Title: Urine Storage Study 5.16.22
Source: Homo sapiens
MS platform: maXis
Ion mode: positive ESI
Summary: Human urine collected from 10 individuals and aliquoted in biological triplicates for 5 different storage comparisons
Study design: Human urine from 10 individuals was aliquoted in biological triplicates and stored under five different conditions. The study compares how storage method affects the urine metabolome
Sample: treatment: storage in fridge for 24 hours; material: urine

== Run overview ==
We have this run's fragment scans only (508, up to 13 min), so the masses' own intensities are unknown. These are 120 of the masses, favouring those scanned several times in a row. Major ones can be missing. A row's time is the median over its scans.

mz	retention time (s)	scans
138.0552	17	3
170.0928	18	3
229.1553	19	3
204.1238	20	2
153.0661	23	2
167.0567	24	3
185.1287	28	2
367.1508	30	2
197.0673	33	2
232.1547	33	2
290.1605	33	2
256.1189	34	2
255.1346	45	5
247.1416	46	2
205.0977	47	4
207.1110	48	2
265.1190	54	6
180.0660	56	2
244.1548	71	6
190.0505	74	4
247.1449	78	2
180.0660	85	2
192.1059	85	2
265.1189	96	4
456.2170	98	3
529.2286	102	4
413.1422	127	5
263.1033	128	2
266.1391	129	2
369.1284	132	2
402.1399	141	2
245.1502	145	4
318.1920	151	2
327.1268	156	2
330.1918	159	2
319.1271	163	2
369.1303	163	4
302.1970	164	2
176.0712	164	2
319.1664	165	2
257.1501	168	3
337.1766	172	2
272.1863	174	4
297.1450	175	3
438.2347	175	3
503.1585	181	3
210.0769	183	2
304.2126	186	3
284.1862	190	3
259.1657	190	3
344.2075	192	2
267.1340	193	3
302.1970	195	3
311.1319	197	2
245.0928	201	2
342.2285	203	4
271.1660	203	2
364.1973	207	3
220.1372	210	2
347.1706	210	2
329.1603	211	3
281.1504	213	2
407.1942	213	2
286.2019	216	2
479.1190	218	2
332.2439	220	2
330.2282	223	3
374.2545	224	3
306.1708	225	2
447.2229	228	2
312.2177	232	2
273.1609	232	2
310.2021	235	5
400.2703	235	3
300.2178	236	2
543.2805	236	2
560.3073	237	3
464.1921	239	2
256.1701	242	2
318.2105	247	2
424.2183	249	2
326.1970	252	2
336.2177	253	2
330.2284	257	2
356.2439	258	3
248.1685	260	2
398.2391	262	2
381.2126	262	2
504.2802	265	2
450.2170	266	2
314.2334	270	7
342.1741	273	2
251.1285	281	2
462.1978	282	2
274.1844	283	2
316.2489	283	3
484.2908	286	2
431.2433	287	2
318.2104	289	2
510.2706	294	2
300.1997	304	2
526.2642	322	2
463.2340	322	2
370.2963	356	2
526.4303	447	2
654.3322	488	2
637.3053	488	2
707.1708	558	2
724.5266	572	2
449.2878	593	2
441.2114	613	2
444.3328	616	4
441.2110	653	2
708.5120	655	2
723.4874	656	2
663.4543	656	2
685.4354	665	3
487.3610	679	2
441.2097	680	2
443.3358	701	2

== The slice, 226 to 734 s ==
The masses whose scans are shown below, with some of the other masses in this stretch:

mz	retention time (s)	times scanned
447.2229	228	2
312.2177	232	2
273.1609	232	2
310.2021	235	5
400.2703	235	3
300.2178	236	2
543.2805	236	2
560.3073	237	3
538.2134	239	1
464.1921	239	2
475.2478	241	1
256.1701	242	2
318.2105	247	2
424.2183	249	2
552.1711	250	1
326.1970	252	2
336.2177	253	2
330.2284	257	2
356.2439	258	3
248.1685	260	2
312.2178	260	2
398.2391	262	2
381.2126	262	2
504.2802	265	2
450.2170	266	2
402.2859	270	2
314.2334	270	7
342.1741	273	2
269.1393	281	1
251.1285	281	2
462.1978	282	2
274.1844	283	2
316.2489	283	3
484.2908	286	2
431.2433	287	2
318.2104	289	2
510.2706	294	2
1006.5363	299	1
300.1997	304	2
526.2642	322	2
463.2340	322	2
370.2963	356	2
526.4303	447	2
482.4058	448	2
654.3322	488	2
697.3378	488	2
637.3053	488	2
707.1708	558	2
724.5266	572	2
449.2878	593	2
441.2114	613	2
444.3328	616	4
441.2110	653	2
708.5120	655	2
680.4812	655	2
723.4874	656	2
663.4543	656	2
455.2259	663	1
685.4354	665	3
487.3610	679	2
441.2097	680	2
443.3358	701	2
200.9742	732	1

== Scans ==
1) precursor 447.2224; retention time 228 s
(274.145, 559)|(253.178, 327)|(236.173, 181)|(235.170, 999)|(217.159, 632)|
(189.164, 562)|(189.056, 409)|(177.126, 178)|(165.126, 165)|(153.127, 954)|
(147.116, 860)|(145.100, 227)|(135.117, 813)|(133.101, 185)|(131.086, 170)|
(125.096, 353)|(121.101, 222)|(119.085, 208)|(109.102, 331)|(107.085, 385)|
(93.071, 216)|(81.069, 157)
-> Ion formula C21H35O10+; adduct and structure open. Confidence 0.92.
Peak assignments:
- m/z 81.069 C6H9+
- m/z 93.071 C7H9+
- m/z 107.085 C8H11+
- m/z 109.102 C8H13+
- m/z 119.085 C9H11+
- m/z 121.101 C9H13+
- m/z 125.096 C8H13O+
- m/z 131.086 C10H11+
- m/z 133.101 C10H13+
- m/z 135.117 C10H15+
- m/z 153.127 C10H17O+
- m/z 189.056 C11H9O3+
- m/z 189.164 C14H21+
- m/z 217.159 C15H21O+
- m/z 235.170 C15H23O2+

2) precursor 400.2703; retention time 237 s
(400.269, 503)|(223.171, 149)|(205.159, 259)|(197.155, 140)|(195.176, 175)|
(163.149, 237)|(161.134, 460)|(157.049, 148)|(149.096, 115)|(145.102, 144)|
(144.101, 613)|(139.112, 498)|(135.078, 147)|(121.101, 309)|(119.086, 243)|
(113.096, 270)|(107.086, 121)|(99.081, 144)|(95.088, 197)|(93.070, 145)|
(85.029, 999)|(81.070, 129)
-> CAR 14:2;O2, C21H37NO6, [M+H]+; acylcarnitine by its class-specific fragments.
Peak assignments:
- m/z 81.070 C6H9+
- m/z 85.029 C4H5O2+
- m/z 93.070 C7H9+
- m/z 99.081 C6H11O+
- m/z 107.086 C8H11+
- m/z 113.096 C7H13O+
- m/z 119.086 C9H11+
- m/z 121.101 C9H13+
- m/z 139.112 C9H15O+
- m/z 144.101 C7H14NO2+
- m/z 149.096 C10H13O+
- m/z 157.049 C7H9O4+
- m/z 163.149 C12H19+
- m/z 197.155 C12H21O2+
- m/z 205.159 C14H21O+
- m/z 400.269 C21H38NO6+ precursor

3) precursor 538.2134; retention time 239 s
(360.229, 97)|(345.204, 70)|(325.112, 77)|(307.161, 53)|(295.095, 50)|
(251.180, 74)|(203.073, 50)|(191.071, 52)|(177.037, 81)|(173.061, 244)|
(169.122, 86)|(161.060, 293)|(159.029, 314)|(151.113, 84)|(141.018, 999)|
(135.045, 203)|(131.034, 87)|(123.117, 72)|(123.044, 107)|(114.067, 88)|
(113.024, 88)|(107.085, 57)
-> Ion formula probably C22H36NO14+. Confidence 0.76.
Peak assignments:
- m/z 107.085 C8H11+
- m/z 113.024 C5H5O3+
- m/z 123.044 C7H7O2+
- m/z 123.117 C9H15+
- m/z 131.034 C5H7O4+
- m/z 135.045 C8H7O2+
- m/z 141.018 C6H5O4+
- m/z 159.029 C6H7O5+
- m/z 161.060 C10H9O2+
- m/z 169.122 C10H17O2+
- m/z 173.061 C11H9O2+
- m/z 191.071 C11H11O3+
- m/z 251.180 C19H23+
- m/z 325.112 C12H21O10+

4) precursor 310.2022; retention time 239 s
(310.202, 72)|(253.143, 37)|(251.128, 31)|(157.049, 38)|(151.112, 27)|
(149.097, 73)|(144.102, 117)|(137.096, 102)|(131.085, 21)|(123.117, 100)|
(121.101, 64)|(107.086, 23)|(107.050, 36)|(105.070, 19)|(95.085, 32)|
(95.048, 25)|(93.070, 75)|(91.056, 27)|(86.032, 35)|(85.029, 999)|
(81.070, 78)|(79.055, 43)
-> Level 3: CAR 10:3 | C17H27NO4 | [M+H]+.
Peak assignments:
- m/z 79.055 C6H7+
- m/z 81.070 C6H9+
- m/z 85.029 C4H5O2+
- m/z 93.070 C7H9+
- m/z 121.101 C9H13+
- m/z 123.117 C9H15+
- m/z 137.096 C9H13O+
- m/z 144.102 C7H14NO2+
- m/z 149.097 C10H13O+
- m/z 310.202 C17H28NO4+ precursor

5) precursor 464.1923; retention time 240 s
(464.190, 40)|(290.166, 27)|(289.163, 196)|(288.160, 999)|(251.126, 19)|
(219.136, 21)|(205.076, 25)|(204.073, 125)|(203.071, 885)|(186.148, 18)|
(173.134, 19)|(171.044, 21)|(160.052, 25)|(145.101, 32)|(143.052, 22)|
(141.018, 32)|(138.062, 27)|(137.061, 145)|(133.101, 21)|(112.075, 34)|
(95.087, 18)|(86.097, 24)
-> C23H30NO9+; most likely C23H29NO9 as [M+H]+. No structure assigned. Confidence 0.94.
Chance of each structure for C23H29NO9 [M+H]+:
- COc1cc(C=CC=CC(=O)N2CCCCC2)ccc1OC1OC(C(=O)O)C(O)C(O)C1O (in silico) 20%
- something else 80%
Peak assignments:
- m/z 137.061 C8H9O2+
- m/z 203.071 C12H11O3+
- m/z 288.160 C17H22NO3+
- m/z 464.190 C23H30NO9+ precursor

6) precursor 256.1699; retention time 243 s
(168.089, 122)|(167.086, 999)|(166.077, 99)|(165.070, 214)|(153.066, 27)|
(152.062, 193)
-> Ion formula C17H22NO+; adduct and structure open. Confidence 1.00.
Peak assignments:
- m/z 152.062 C12H8+•
- m/z 167.086 C13H11+ (loss of C4H11NO)

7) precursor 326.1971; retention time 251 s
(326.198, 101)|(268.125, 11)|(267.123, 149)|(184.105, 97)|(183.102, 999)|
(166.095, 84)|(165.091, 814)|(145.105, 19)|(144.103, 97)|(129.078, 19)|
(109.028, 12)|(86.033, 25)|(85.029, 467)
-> CAR 10:3;O, C17H27NO5, [M+H]+; acylcarnitine by its class-specific fragments. Only the carbons, unsaturation and extra oxygens of the chain are known.
Peak assignments:
- m/z 85.029 C4H5O2+
- m/z 144.103 C7H14NO2+
- m/z 165.091 C10H13O2+
- m/z 183.102 C10H15O3+
- m/z 267.123 C14H19O5+ (loss of C3H9N)
- m/z 326.198 C17H28NO5+ precursor

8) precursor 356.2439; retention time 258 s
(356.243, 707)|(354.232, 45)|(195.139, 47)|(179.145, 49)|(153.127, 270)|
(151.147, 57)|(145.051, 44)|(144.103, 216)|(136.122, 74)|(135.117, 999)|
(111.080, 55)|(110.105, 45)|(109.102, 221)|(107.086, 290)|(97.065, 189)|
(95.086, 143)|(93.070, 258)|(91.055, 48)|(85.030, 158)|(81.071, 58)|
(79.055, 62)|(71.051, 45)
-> Ion formula C19H34NO5+; adduct and structure open. Confidence 0.99.
Peak assignments:
- m/z 79.055 C6H7+
- m/z 81.071 C6H9+
- m/z 91.055 C7H7+
- m/z 93.070 C7H9+
- m/z 95.086 C7H11+
- m/z 97.065 C6H9O+
- m/z 107.086 C8H11+
- m/z 109.102 C8H13+
- m/z 111.080 C7H11O+
- m/z 135.117 C10H15+
- m/z 144.103 C7H14NO2+
- m/z 145.051 C6H9O4+
- m/z 153.127 C10H17O+
- m/z 356.243 C19H34NO5+ precursor

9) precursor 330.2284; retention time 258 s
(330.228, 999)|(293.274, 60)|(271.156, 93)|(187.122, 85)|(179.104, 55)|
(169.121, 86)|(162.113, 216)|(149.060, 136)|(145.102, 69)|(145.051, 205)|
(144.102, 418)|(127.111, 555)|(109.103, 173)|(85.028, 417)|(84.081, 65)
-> [M+H]+ of CAR 10:1;O, C17H31NO5 (rule-based lipid annotation). Only the carbons, unsaturation and extra oxygens of the chain are known.
Peak assignments:
- m/z 84.081 C5H10N+
- m/z 85.028 C4H5O2+
- m/z 144.102 C7H14NO2+
- m/z 145.051 C6H9O4+
- m/z 145.102 C11H13+
- m/z 149.060 C9H9O2+
- m/z 162.113 C7H16NO3+
- m/z 330.228 C17H32NO5+ precursor

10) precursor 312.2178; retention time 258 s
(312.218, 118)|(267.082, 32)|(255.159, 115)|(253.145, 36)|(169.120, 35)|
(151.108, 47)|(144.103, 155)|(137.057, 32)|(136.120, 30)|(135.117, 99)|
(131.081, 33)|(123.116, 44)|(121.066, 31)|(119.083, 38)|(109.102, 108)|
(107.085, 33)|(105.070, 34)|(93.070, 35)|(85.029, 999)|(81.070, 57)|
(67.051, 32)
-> Lipid: CAR 10:2 (C17H29NO4, [M+H]+).
Peak assignments:
- m/z 81.070 C6H9+
- m/z 85.029 C4H5O2+
- m/z 109.102 C8H13+
- m/z 135.117 C10H15+
- m/z 312.218 C17H30NO4+ precursor

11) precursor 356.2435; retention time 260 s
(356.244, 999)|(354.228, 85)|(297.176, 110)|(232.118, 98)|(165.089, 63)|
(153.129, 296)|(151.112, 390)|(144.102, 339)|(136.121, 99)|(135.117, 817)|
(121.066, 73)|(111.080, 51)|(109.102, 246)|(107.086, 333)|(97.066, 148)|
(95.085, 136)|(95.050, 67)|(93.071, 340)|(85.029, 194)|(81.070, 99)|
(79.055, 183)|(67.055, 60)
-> Ion formula C19H34NO5+; adduct and structure open. Confidence 0.99.
Peak assignments:
- m/z 67.055 C5H7+
- m/z 79.055 C6H7+
- m/z 81.070 C6H9+
- m/z 85.029 C4H5O2+
- m/z 93.071 C7H9+
- m/z 95.085 C7H11+
- m/z 97.066 C6H9O+
- m/z 107.086 C8H11+
- m/z 109.102 C8H13+
- m/z 111.080 C7H11O+
- m/z 135.117 C10H15+
- m/z 144.102 C7H14NO2+
- m/z 151.112 C10H15O+
- m/z 232.118 C10H18NO5+
- m/z 356.244 C19H34NO5+ precursor

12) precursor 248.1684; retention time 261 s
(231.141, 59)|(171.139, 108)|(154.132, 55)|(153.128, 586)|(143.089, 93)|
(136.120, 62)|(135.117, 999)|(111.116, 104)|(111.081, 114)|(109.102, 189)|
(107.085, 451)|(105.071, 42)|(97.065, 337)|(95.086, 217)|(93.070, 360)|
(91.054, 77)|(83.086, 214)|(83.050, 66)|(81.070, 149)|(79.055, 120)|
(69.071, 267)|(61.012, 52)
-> Ion formula C12H26NO2S+; adduct and structure open. Another ion of the same compound would help confirm this. Confidence 0.94.
Peak assignments:
- m/z 61.012 C2H5S+
- m/z 69.071 C5H9+
- m/z 79.055 C6H7+
- m/z 81.070 C6H9+
- m/z 83.050 C5H7O+
- m/z 83.086 C6H11+
- m/z 91.054 C7H7+
- m/z 93.070 C7H9+
- m/z 95.086 C7H11+
- m/z 97.065 C6H9O+
- m/z 105.071 C8H9+
- m/z 107.085 C8H11+
- m/z 109.102 C8H13+
- m/z 111.081 C7H11O+
- m/z 111.116 C8H15+
- m/z 135.117 C10H15+
- m/z 143.089 C8H15S+
- m/z 153.128 C10H17O+
- m/z 171.139 C10H19O2+ (loss of C2H7NS)
- m/z 231.141 C12H23O2S+ (loss of NH3)

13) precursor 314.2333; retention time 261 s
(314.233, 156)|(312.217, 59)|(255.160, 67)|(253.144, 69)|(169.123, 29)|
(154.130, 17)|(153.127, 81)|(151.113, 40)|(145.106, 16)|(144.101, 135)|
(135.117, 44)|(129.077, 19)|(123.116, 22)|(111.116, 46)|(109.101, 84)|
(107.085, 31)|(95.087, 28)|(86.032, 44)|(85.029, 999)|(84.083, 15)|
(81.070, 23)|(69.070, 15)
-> Ion formula C17H32NO4+; adduct and structure open. Confidence 1.00.
Peak assignments:
- m/z 85.029 C4H5O2+
- m/z 109.101 C8H13+
- m/z 135.117 C10H15+
- m/z 153.127 C10H17O+
- m/z 255.160 C14H23O4+ (loss of C3H9N)
- m/z 314.233 C17H32NO4+ precursor

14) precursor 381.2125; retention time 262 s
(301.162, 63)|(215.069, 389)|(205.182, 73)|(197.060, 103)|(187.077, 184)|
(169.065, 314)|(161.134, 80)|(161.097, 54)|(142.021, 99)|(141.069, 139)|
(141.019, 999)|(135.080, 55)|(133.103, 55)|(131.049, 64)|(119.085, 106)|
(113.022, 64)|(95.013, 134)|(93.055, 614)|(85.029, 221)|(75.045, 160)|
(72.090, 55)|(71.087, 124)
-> C17H33O9+; most likely C17H32O9 as [M+H]+. No structure assigned. Confidence 0.96.
Peak assignments:
- m/z 75.045 C3H7O2+
- m/z 85.029 C4H5O2+
- m/z 93.055 C3H9O3+
- m/z 95.013 C5H3O2+
- m/z 119.085 C9H11+
- m/z 131.049 C9H7O+
- m/z 135.080 C9H11O+
- m/z 141.019 C6H5O4+
- m/z 161.097 C11H13O+
- m/z 161.134 C12H17+
- m/z 169.065 C12H9O+
- m/z 187.077 C12H11O2+
- m/z 197.060 C13H9O2+

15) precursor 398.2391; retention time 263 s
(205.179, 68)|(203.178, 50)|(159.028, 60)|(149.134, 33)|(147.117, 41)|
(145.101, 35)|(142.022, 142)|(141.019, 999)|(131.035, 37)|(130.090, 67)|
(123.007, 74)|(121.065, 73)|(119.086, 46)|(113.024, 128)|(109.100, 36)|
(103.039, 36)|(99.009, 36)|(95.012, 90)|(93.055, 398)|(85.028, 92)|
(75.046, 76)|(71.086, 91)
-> Comes out with scan 14, and the two masses fit one molecule, C17H32O9, as [M+H]+ there and [M+NH4]+ here. The ion is then C17H36NO9+.
Peak assignments:
- m/z 71.086 C5H11+
- m/z 85.028 C4H5O2+
- m/z 93.055 C3H9O3+
- m/z 95.012 C5H3O2+
- m/z 113.024 C5H5O3+
- m/z 119.086 C9H11+
- m/z 121.065 C8H9O+
- m/z 141.019 C6H5O4+
- m/z 147.117 C11H15+
- m/z 159.028 C6H7O5+

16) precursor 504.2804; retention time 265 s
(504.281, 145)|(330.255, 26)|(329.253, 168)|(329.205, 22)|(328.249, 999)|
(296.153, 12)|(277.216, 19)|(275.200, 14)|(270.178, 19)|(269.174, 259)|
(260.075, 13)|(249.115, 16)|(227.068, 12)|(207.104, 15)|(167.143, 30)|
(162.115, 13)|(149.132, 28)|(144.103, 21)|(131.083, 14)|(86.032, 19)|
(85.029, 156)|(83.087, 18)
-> The ion is best explained as C26H36F2N5O3+.
Peak assignments:
- m/z 85.029 C4H5O2+
- m/z 269.174 C13H23N3O3+•
- m/z 328.249 C19H30N5+
- m/z 504.281 C26H36F2N5O3+ precursor

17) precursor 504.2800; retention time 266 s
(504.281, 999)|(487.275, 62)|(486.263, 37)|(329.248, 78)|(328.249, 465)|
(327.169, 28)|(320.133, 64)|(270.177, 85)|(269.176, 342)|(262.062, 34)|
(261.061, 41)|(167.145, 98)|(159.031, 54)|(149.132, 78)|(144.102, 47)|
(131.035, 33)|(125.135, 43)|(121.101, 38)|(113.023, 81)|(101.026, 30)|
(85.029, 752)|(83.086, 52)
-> Small ions: 149.132 C11H17+, 121.101 C9H13+, 85.029 C4H5O2+, 83.086 C6H11+. Candidate ion formulas, none certain: C28H42NO5S+, score 0.21.

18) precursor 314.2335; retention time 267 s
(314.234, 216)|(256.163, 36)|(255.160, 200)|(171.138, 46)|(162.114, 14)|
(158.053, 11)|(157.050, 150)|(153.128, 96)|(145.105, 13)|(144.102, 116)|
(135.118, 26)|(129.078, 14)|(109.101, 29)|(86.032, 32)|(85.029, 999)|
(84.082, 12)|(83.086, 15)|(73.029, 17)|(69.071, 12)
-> acylcarnitine; CAR 10:1; C17H31NO4; [M+H]+. Double-bond position and branching are not determined.
Peak assignments:
- m/z 85.029 C4H5O2+
- m/z 144.102 C7H14NO2+
- m/z 153.128 C10H17O+
- m/z 157.050 C7H9O4+
- m/z 171.138 C10H19O2+
- m/z 255.160 C14H23O4+ (loss of C3H9N)
- m/z 314.234 C17H32NO4+ precursor

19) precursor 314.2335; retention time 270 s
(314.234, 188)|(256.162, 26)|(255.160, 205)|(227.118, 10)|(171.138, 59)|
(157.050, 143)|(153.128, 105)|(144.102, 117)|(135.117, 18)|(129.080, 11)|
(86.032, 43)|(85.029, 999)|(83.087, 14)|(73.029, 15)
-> Level 3: CAR 10:1 | C17H31NO4 | [M+H]+. The chain is known only by its carbons and double bonds.
Peak assignments:
- m/z 85.029 C4H5O2+
- m/z 144.102 C7H14NO2+
- m/z 153.128 C10H17O+
- m/z 157.050 C7H9O4+
- m/z 171.138 C10H19O2+
- m/z 255.160 C14H23O4+ (loss of C3H9N)
- m/z 314.234 C17H32NO4+ precursor

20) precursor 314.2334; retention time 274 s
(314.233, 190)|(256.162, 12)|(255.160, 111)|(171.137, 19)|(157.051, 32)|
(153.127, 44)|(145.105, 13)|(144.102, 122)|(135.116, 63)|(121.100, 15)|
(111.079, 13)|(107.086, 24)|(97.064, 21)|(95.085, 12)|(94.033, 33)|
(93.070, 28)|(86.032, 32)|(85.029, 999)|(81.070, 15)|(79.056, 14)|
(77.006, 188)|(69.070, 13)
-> Fragments are those of a acylcarnitine. Mass fits CAR 10:1, C17H31NO4, as [M+H]+. Double-bond position and branching are not determined.
Peak assignments:
- m/z 85.029 C4H5O2+
- m/z 135.116 C10H15+
- m/z 144.102 C7H14NO2+
- m/z 255.160 C14H23O4+ (loss of C3H9N)
- m/z 314.233 C17H32NO4+ precursor

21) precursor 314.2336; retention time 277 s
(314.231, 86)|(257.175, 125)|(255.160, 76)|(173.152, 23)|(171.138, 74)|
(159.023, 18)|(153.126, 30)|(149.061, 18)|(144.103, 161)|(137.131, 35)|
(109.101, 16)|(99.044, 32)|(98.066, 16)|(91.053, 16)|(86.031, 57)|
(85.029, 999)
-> [M+H]+ of CAR 10:1, C17H31NO4 (rule-based lipid annotation). The chain is known only by its carbons and double bonds.
Peak assignments:
- m/z 85.029 C4H5O2+
- m/z 144.103 C7H14NO2+
- m/z 171.138 C10H19O2+
- m/z 255.160 C14H23O4+ (loss of C3H9N)
- m/z 257.175 C14H25O4+ (loss of C3H7N)
- m/z 314.231 C17H32NO4+ precursor

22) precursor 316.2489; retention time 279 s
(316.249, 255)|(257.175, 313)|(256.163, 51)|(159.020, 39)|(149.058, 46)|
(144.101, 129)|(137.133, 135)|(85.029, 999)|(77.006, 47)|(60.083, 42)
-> Level 3: CAR 10:0 | C17H33NO4 | [M+H]+. The spectrum gives chain length, not branching or attachment site.
Peak assignments:
- m/z 85.029 C4H5O2+
- m/z 137.133 C10H17+
- m/z 257.175 C14H25O4+ (loss of C3H9N)
- m/z 316.249 C17H34NO4+ precursor

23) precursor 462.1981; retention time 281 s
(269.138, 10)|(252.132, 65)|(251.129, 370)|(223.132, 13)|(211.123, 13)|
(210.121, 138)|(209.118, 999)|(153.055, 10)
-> C20H32NO11+; most likely C20H28O11 as [M+NH4]+. No structure assigned. Confidence 0.99.
Peak assignments:
- m/z 209.118 C12H17O3+
- m/z 251.129 C14H19O4+

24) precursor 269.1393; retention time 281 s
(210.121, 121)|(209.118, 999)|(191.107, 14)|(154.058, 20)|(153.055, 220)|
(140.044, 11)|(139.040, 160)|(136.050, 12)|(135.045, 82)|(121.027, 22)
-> Tentatively CCCCCc1oc(CCC(=O)O)c(C(=O)O)c1C (C14H20O5, [M+H]+). Confidence 0.53.
Chance of each structure for C14H20O5 [M+H]+:
- CCCCCc1oc(CCC(=O)O)c(C(=O)O)c1C 53%
- something else 47%
Peak assignments:
- m/z 135.045 C8H7O2+
- m/z 139.040 C7H7O3+
- m/z 153.055 C8H9O3+
- m/z 209.118 C12H17O3+ (loss of C2H4O2)

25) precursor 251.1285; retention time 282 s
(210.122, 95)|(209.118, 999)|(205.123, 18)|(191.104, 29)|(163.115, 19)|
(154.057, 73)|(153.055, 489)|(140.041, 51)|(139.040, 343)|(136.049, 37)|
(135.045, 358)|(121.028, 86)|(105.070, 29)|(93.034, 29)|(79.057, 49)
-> Elutes with scan 24, and the two masses fit one molecule, C14H20O5, as [M+H]+ there and [M+H-H2O]+ here. So this ion is probably C14H19O4+.
Peak assignments:
- m/z 121.028 C7H5O2+
- m/z 135.045 C8H7O2+
- m/z 139.040 C7H7O3+
- m/z 153.055 C8H9O3+ (loss of C6H10O)
- m/z 209.118 C12H17O3+ (loss of C2H2O)

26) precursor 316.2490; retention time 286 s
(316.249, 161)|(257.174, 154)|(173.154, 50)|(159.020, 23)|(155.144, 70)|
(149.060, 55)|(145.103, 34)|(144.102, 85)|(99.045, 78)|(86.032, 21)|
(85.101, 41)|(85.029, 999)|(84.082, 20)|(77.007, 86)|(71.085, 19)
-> Fragments are those of a acylcarnitine. Mass fits CAR 10:0, C17H33NO4, as [M+H]+.
Peak assignments:
- m/z 85.029 C4H5O2+
- m/z 85.101 C6H13+
- m/z 99.045 C5H7O2+
- m/z 144.102 C7H14NO2+
- m/z 149.060 C9H9O2+
- m/z 155.144 C10H19O+
- m/z 173.154 C10H21O2+
- m/z 316.249 C17H34NO4+ precursor

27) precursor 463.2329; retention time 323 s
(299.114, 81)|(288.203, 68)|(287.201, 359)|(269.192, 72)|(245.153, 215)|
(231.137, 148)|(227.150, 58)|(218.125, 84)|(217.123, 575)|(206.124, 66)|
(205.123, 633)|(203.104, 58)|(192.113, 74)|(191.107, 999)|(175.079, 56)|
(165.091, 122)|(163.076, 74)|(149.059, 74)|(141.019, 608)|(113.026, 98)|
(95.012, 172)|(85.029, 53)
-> Ion formula C25H35O8+; adduct and structure open. Confidence 0.98.
Peak assignments:
- m/z 85.029 C4H5O2+
- m/z 95.012 C5H3O2+
- m/z 141.019 C6H5O4+
- m/z 163.076 C10H11O2+
- m/z 165.091 C10H13O2+
- m/z 191.107 C12H15O2+
- m/z 205.123 C13H17O2+
- m/z 217.123 C14H17O2+
- m/z 245.153 C16H21O2+
- m/z 287.201 C19H27O2+
- m/z 299.114 C14H19O7+

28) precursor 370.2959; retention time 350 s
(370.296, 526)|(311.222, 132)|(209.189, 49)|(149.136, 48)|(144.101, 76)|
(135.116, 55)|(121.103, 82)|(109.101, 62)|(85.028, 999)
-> Lipid: CAR 14:1 (C21H39NO4, [M+H]+).
Peak assignments:
- m/z 85.028 C4H5O2+
- m/z 109.101 C8H13+
- m/z 135.116 C10H15+
- m/z 144.101 C7H14NO2+
- m/z 209.189 C14H25O+
- m/z 311.222 C18H31O4+ (loss of C3H9N)
- m/z 370.296 C21H40NO4+ precursor

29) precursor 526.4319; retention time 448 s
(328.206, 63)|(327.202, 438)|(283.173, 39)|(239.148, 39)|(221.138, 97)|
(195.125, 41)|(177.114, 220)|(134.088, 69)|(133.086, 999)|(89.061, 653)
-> Ion formula C27H60NO8+; adduct and structure open. Confidence 0.99.
Peak assignments:
- m/z 327.202 C14H31O8+

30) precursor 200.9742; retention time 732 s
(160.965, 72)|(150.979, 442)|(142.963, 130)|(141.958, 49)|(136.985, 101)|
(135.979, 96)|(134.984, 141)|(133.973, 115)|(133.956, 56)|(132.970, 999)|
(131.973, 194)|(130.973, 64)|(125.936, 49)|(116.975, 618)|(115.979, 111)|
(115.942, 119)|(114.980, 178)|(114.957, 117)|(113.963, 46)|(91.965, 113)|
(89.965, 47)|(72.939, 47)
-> Likely inorganic or metal-containing ion. Confidence 0.80.

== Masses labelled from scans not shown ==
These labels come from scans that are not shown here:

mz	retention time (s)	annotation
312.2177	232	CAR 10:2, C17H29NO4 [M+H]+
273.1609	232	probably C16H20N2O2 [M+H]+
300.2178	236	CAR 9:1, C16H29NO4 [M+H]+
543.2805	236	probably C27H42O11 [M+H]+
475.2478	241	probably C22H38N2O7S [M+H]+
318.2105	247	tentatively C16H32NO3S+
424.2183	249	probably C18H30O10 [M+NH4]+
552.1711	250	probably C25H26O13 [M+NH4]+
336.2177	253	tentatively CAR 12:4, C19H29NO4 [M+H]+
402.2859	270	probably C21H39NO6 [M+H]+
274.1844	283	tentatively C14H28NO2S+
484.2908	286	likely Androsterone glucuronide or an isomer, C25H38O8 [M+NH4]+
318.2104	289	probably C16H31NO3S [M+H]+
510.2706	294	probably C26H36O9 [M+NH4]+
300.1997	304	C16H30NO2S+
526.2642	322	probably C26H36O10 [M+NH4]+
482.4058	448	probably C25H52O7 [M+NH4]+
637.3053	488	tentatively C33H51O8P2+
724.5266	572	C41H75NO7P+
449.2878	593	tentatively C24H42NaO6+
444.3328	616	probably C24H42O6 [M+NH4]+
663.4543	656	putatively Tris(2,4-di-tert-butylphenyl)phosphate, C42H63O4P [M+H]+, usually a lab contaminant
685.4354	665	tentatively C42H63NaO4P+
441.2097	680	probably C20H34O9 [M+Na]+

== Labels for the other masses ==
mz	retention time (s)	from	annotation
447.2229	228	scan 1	C21H35O10+
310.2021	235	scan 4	CAR 10:3, C17H27NO4 [M+H]+
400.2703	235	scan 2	CAR 14:2;O2, C21H37NO6 [M+H]+
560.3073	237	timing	probably [M+NH4]+ of the molecule that gives 543.2805 (C27H42O11)
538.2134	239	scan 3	tentatively C22H36NO14+
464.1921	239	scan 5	probably C23H29NO9 [M+H]+
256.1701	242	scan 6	C17H22NO+
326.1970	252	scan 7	CAR 10:3;O, C17H27NO5 [M+H]+
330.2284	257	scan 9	CAR 10:1;O, C17H31NO5 [M+H]+
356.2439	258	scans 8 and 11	C19H34NO5+
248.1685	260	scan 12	probably C12H26NO2S+
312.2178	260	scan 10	CAR 10:2, C17H29NO4 [M+H]+
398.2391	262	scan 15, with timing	probably [M+NH4]+ of the molecule that gives 381.2126 (C17H32O9)
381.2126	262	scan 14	probably C17H32O9 [M+H]+
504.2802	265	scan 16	C26H36F2N5O3+
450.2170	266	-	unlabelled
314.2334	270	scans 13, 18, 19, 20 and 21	CAR 10:1, C17H31NO4 [M+H]+
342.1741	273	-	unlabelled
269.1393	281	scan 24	tentatively CCCCCc1oc(CCC(=O)O)c(C(=O)O)c1C, C14H20O5 [M+H]+
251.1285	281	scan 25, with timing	probably [M+H-H2O]+ of the molecule that gives 269.1393 (tentatively CCCCCc1oc(CCC(=O)O)c(C(=O)O)c1C)
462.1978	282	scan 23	probably C20H28O11 [M+NH4]+
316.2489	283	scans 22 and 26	CAR 10:0, C17H33NO4 [M+H]+
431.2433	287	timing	probably [M+H-2H2O]+ of the molecule that gives 484.2908 (likely Androsterone glucuronide or an isomer)
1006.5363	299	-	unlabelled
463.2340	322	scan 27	C25H35O8+
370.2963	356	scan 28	CAR 14:1, C21H39NO4 [M+H]+
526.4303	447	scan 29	C27H60NO8+
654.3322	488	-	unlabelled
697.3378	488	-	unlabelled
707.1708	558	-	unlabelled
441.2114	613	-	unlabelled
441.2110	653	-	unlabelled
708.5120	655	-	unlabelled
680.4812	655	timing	probably [M+NH4]+ of the molecule that gives 663.4543 (putatively Tris(2,4-di-tert-butylphenyl)phosphate), usually a lab contaminant
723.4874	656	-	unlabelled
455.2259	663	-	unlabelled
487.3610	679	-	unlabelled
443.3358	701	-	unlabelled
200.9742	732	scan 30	probably an inorganic or metal-containing ion

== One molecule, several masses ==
- At 236 s, 2 masses probably come from one molecule, C27H42O11: 543.2805 [M+H]+ and 560.3073 [M+NH4]+.
- At 262 s, 2 masses probably come from one molecule, C17H32O9: 381.2126 [M+H]+ and 398.2391 [M+NH4]+.
- At 281 s, 2 masses probably come from one molecule, tentatively CCCCCc1oc(CCC(=O)O)c(C(=O)O)c1C (C14H20O5): 269.1393 [M+H]+ and 251.1285 [M+H-H2O]+.
- At 286 s, 2 masses probably come from one molecule, likely Androsterone glucuronide or an isomer (C25H38O8): 484.2908 [M+NH4]+ and 431.2433 [M+H-2H2O]+.
- At 656 s, 2 masses probably come from one molecule, putatively Tris(2,4-di-tert-butylphenyl)phosphate (C42H63O4P), usually a lab contaminant: 663.4543 [M+H]+ and 680.4812 [M+NH4]+.